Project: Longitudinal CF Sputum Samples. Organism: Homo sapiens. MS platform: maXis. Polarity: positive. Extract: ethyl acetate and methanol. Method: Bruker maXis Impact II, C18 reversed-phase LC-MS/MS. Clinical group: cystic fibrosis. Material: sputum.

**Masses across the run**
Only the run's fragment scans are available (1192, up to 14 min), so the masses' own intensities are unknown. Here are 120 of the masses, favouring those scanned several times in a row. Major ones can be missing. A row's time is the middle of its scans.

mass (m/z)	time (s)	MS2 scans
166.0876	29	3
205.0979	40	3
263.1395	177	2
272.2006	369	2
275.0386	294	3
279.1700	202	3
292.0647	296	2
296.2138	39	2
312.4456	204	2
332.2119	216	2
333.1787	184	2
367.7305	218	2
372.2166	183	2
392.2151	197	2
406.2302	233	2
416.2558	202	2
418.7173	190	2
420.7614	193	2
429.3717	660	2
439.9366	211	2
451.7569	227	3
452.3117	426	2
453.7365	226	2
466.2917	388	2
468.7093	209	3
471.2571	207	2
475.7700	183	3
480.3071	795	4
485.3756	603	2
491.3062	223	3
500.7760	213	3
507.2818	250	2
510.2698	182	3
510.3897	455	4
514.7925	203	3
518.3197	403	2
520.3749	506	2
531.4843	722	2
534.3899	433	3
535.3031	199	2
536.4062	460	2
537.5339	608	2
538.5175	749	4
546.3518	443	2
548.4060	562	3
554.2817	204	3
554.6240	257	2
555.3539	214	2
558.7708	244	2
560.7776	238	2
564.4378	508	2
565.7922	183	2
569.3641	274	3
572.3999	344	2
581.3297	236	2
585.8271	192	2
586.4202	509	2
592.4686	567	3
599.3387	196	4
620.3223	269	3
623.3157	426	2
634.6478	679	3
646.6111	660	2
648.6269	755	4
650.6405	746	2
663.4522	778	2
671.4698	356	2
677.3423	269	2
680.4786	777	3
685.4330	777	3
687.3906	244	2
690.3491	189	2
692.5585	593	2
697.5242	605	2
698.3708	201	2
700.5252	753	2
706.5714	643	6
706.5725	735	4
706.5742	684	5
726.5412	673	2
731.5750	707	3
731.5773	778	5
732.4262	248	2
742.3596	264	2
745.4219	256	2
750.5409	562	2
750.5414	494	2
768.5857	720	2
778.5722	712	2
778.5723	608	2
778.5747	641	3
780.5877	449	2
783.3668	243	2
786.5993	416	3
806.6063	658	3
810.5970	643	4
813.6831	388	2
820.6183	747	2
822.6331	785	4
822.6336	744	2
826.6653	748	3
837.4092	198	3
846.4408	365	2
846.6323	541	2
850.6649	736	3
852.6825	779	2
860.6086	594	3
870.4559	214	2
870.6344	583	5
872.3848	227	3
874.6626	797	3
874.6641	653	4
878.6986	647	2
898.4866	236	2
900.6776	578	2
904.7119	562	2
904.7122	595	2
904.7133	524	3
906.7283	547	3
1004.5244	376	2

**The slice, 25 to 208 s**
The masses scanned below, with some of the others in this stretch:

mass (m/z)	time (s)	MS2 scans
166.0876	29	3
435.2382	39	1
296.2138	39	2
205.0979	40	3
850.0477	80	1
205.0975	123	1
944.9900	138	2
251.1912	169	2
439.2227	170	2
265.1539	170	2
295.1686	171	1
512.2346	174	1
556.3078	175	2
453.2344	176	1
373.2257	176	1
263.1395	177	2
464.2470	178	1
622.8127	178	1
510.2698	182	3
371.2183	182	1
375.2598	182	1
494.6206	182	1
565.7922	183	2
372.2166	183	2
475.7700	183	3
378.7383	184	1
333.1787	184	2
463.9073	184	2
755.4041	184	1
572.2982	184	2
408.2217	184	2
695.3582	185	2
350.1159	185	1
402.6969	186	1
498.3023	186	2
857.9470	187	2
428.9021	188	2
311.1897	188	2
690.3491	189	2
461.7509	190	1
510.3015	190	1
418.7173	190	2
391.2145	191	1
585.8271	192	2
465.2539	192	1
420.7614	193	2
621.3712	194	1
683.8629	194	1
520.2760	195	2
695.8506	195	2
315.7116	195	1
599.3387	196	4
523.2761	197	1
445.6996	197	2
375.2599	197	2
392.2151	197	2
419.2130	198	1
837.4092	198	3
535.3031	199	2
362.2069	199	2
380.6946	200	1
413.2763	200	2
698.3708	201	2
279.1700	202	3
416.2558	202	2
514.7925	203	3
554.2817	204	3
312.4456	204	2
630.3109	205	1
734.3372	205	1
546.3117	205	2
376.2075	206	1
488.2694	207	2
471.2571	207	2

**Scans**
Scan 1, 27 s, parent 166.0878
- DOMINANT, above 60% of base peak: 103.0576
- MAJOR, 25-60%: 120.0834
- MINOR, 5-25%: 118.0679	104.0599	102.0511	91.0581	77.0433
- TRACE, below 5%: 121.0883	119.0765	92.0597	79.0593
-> Best ion formula, uncertain: C9H12NO2+. Some main peaks are unassigned, so the spectrum may be mixed.

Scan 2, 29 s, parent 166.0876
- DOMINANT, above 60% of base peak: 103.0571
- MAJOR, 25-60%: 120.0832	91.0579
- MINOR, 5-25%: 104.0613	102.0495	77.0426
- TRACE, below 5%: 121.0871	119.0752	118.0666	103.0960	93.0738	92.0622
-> Best ion formula, uncertain: C9H12NO2+. Some main peaks are unassigned, so the spectrum may be mixed.

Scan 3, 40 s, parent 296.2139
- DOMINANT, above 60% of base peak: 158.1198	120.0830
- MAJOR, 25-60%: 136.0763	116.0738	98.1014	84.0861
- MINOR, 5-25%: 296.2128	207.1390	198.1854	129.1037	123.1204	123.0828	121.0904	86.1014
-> No formula scored well. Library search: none.

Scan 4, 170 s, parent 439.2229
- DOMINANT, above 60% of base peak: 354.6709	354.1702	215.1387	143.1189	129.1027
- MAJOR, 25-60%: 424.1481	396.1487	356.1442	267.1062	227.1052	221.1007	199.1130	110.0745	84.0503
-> Low-mass fragments fit 129.1027 C6H13N2O+. No formula scored well. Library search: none.

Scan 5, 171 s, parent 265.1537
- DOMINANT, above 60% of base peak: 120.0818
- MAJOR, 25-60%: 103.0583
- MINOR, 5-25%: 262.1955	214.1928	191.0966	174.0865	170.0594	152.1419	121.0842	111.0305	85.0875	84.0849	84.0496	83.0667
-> C14H21N2O3+; most likely C14H20N2O3 as [M+H]+. No structure assigned.

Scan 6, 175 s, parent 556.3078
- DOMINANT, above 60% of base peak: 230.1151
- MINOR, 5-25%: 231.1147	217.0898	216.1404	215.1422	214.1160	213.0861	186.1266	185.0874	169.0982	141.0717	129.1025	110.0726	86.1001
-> Low-mass fragments fit 129.1025 C6H13N2O+. No formula scored well. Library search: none.

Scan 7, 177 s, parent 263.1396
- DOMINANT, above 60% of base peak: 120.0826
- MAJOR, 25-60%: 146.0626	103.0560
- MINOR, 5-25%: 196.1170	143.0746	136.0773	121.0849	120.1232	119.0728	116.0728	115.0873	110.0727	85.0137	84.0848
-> Best ion formula, uncertain: C14H19N2O3+. This scan alone may not settle the call. Some main peaks are unassigned, so the spectrum may be mixed.

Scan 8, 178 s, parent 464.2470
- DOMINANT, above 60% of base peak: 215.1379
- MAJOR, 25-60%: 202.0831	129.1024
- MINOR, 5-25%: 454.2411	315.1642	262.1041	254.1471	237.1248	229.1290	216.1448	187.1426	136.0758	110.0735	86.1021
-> Low-mass fragments fit 136.0758 C8H10NO+, 129.1024 C6H13N2O+. No formula scored well. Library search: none.

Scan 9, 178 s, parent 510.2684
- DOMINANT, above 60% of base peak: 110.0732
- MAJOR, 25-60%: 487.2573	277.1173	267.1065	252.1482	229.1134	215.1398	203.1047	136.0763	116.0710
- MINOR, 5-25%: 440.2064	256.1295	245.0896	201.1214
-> Low-mass fragments fit 116.0710 C5H10NO2+. No formula scored well. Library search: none.

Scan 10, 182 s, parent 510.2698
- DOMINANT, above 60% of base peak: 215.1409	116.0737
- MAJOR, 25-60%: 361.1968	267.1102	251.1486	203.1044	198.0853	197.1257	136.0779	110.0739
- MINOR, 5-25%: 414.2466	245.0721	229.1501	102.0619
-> No formula scored well. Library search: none.

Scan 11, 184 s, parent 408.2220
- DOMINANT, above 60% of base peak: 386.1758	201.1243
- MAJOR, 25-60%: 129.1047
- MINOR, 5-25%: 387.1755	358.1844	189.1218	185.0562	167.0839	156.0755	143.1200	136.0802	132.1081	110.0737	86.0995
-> Low-mass fragments fit 156.0755 C6H10N3O2+. No formula scored well. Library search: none.

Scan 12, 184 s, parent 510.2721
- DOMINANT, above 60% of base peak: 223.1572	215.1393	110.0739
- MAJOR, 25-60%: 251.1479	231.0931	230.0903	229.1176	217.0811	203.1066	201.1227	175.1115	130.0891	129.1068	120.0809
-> Low-mass fragments fit 120.0809 C8H10N+. No formula scored well. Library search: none.

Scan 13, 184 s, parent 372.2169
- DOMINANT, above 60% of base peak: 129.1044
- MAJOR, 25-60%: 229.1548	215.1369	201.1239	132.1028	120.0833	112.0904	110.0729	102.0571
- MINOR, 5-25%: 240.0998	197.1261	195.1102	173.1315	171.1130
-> Low-mass fragments fit 173.1315 C13H17+. No formula scored well. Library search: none.

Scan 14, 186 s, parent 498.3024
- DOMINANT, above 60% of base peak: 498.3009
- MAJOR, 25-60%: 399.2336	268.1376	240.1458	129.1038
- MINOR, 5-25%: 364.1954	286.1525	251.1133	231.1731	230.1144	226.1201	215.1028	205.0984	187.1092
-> C22H40N7O6+; most likely C22H39N7O6 as [M+H]+. No structure assigned. This scan alone may not settle the call.
Peaks: 187.1092 = C11H13N3+•; 230.1144 = C10H12N7+; 231.1731 = C16H23O+; 240.1458 = C10H18N5O2+; 251.1133 = C11H15N4O3+; 286.1525 = C13H22N2O5+•; 364.1954 = C17H26N5O4+ (C5H14N2O2 lost); 399.2336 = C17H31N6O5+ (C5H9NO lost); 498.3009 = C22H40N7O6+ precursor
Possible structures for C22H39N7O6 [M+H]+ (probability): CC(C)CC(NC(=O)C(CCCNC(=N)N)NC(=O)C1CCC(=O)N1)C(=O)NC(C(=O)O)C(C)C (in silico) 0.10; CCC(C)C(NC(=O)C(CCCNC(=N)N)NC(=O)C1CCC(=O)N1)C(=O)NC(C(=O)O)C(C)C (in silico) 0.04; not listed 0.86

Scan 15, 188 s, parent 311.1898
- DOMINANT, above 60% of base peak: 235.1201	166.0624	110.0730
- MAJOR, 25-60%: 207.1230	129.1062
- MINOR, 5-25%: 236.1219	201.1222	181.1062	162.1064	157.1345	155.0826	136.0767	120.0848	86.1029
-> No formula scored well. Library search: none.

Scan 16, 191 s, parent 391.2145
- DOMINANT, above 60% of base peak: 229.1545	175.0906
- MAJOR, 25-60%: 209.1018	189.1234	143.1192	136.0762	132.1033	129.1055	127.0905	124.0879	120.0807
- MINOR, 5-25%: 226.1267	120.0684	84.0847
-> Low-mass fragments fit 136.0762 C8H10NO+, 120.0807 C8H10N+. No formula scored well. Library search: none.

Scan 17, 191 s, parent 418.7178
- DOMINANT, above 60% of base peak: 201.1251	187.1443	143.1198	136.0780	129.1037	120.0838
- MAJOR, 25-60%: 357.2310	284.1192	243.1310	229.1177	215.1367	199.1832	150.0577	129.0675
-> No formula scored well. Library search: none.

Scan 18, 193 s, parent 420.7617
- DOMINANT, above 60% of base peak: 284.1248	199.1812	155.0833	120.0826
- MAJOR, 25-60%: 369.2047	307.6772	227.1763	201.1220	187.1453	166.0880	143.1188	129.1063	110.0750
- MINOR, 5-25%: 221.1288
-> No formula scored well. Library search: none.

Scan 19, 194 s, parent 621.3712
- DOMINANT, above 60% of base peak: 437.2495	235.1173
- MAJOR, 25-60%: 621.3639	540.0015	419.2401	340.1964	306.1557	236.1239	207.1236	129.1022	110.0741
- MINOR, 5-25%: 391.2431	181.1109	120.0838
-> C29H49N8O7+; most likely C29H48N8O7 as [M+H]+. No structure assigned. This scan alone may not settle the call.
Peaks: 129.1022 = C6H13N2O+; 207.1236 = C10H15N4O+; 306.1557 = C14H20N5O3+; 340.1964 = C15H26N5O4+; 437.2495 = C20H33N6O5+ (C9H16N2O2 lost); 621.3639 = C29H49N8O7+ precursor

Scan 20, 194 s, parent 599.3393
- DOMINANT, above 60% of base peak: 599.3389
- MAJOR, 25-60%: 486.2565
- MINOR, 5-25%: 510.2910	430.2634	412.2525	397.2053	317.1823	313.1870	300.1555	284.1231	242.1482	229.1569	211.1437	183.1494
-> C27H47N6O9+; most likely C27H46N6O9 as [M+H]+. No structure assigned. This scan alone may not settle the call.
Peaks: 183.1494 = C10H19N2O+; 211.1437 = C11H19N2O2+; 284.1231 = C12H18N3O5+; 300.1555 = C13H22N3O5+; 313.1870 = C14H25N4O4+; 430.2634 = C19H36N5O6+ (C8H11NO3 lost); 510.2910 = C24H40N5O7+ (C3H7NO2 lost); 599.3389 = C27H47N6O9+ precursor

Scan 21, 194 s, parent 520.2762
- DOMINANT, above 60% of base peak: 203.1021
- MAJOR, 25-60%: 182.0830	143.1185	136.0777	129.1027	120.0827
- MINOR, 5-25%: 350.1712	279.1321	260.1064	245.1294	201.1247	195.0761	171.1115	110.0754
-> Best ion formula, uncertain: C25H38N5O7+. This scan alone may not settle the call.
Peaks: 129.1027 = C6H13N2O+; 171.1115 = C8H15N2O2+; 182.0830 = C12H10N2+•; 195.0761 = C9H11N2O3+; 201.1247 = C12H15N3+•; 203.1021 = C8H15N2O4+; 260.1064 = C18H14NO+; 350.1712 = C17H24N3O5+ (C8H14N2O2 lost)

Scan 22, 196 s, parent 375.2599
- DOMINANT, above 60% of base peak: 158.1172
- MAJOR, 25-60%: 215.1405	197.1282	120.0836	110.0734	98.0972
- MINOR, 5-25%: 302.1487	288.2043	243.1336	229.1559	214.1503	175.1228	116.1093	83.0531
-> Low-mass fragments fit 158.1172 C8H16NO2+. No formula scored well. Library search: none.

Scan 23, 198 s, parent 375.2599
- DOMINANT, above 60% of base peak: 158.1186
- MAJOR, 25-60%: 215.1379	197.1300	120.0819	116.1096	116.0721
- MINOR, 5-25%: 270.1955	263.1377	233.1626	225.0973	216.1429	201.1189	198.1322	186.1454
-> Best ion formula, uncertain: C17H35N4O5+.

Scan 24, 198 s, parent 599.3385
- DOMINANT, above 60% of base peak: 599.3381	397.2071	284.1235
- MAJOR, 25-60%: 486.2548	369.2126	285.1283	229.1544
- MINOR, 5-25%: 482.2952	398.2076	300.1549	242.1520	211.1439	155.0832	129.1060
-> C27H47N6O9+; most likely C27H46N6O9 as [M+H]+. No structure assigned.
Peaks: 211.1439 = C11H19N2O2+; 229.1544 = C11H21N2O3+; 284.1235 = C12H18N3O5+; 300.1549 = C13H22N3O5+; 397.2071 = C18H29N4O6+; 482.2952 = C23H40N5O6+ (C4H7NO3 lost); 486.2548 = C21H36N5O8+ (C6H11NO lost); 599.3381 = C27H47N6O9+ precursor

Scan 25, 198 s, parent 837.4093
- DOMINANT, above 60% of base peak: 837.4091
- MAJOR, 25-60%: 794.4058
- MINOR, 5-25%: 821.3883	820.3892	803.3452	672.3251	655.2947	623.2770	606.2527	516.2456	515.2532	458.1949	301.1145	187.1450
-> Mass differences fit HNCO to 794.4058. No formula scored well. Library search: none.

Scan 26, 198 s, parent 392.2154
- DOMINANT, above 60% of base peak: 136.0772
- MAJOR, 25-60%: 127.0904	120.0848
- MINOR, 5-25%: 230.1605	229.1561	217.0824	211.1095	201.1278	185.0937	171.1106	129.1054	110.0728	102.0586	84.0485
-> Best ion formula, uncertain: C20H30N3O5+. This scan alone may not settle the call. Some main peaks are unassigned, so the spectrum may be mixed.

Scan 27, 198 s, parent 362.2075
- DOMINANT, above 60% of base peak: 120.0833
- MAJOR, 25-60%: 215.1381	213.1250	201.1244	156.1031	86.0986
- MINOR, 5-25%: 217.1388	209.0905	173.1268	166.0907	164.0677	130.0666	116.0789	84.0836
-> The ion is C19H28N3O4+. This scan alone may not settle the call.

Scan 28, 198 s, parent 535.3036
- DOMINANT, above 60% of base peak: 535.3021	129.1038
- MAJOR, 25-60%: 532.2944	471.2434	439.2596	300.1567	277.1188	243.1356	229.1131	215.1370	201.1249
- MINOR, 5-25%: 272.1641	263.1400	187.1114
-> No formula scored well. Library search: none.

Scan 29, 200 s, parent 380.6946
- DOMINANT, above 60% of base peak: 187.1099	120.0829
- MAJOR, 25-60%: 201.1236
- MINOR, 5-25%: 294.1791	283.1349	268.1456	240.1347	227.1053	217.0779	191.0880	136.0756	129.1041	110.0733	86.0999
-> Low-mass fragments fit 136.0756 C8H10NO+. No formula scored well. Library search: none.

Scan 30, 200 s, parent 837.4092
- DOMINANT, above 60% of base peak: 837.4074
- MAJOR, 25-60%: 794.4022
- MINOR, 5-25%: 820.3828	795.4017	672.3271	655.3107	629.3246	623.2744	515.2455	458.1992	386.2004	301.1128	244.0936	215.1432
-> Mass differences fit NH3 to 820.3828, C2H2O to 795.4017, HNCO to 794.4022. No formula scored well. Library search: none.

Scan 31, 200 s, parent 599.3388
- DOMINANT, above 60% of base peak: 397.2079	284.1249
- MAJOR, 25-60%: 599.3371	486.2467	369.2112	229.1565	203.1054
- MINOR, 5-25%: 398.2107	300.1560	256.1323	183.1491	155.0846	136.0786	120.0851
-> C27H47N6O9+; most likely C27H46N6O9 as [M+H]+. No structure assigned.
Peaks: 155.0846 = C12H11+; 183.1491 = C10H19N2O+; 203.1054 = C13H15O2+; 229.1565 = C14H19N3+•; 256.1323 = C16H18NO2+; 397.2079 = C18H29N4O6+; 486.2467 = C25H34N4O6+•; 599.3371 = C27H47N6O9+ precursor

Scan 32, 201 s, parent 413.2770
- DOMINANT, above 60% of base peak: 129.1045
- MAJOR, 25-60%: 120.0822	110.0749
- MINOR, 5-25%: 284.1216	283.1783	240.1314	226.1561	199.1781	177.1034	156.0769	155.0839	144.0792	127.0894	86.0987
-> No formula scored well. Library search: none.

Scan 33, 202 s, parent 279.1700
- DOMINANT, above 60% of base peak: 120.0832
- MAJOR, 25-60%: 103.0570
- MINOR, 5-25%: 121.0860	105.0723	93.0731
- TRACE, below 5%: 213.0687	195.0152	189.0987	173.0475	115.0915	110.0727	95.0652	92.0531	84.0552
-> The ion is C15H23N2O3+. This scan alone may not settle the call. Some main peaks are unassigned, so the spectrum may be mixed.

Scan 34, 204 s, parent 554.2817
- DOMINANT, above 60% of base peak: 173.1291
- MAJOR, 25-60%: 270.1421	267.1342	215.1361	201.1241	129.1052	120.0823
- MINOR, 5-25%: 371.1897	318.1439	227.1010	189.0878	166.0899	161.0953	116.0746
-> Best ion formula, uncertain: C25H40N5O9+. This scan alone may not settle the call.

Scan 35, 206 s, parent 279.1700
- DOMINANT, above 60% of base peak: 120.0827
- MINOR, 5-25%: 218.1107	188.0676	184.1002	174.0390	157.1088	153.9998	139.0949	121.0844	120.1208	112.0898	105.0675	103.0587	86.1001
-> The ion is C15H23N2O3+. Some main peaks are unassigned, so the spectrum may be mixed.

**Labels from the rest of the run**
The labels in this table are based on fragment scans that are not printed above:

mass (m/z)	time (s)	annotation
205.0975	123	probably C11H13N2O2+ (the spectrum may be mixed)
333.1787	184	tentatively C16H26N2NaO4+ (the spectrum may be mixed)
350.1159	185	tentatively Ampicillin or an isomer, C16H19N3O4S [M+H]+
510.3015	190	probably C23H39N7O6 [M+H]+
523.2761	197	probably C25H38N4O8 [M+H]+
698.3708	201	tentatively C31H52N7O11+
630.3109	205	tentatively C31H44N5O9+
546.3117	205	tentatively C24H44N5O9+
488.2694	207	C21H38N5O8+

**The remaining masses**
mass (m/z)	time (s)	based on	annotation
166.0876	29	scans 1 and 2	tentatively C9H12NO2+ (the spectrum may be mixed)
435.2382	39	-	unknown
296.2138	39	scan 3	unknown
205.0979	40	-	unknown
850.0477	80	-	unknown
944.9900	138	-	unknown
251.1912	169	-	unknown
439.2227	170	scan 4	unknown
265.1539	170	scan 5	probably C14H20N2O3 [M+H]+
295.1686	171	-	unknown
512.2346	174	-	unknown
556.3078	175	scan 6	unknown
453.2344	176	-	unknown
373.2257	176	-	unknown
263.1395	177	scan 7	tentatively C14H19N2O3+ (the spectrum may be mixed)
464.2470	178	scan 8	unknown
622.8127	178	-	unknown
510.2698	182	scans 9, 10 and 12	unknown
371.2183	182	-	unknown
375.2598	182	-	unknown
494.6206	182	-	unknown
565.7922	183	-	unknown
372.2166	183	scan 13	unknown
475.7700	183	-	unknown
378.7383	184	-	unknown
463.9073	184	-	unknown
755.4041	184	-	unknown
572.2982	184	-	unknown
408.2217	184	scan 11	unknown
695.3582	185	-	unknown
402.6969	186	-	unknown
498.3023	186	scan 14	probably C22H39N7O6 [M+H]+
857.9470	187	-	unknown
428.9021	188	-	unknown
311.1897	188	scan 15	unknown
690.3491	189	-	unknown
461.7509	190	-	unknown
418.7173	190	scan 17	unknown
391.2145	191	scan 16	unknown
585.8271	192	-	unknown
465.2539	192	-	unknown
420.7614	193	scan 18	unknown
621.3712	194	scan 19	probably C29H48N8O7 [M+H]+
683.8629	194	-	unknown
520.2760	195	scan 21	tentatively C25H38N5O7+
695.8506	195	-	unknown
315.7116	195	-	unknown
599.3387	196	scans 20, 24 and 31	probably C27H46N6O9 [M+H]+
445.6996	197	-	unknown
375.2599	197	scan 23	tentatively C17H35N4O5+
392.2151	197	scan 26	tentatively C20H30N3O5+ (the spectrum may be mixed)
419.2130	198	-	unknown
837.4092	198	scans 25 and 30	unknown
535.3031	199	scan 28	unknown
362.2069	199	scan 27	probably C19H28N3O4+
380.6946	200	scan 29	unknown
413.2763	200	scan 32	unknown
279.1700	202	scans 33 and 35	probably C15H23N2O3+ (the spectrum may be mixed)
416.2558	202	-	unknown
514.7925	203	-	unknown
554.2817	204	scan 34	tentatively C25H40N5O9+
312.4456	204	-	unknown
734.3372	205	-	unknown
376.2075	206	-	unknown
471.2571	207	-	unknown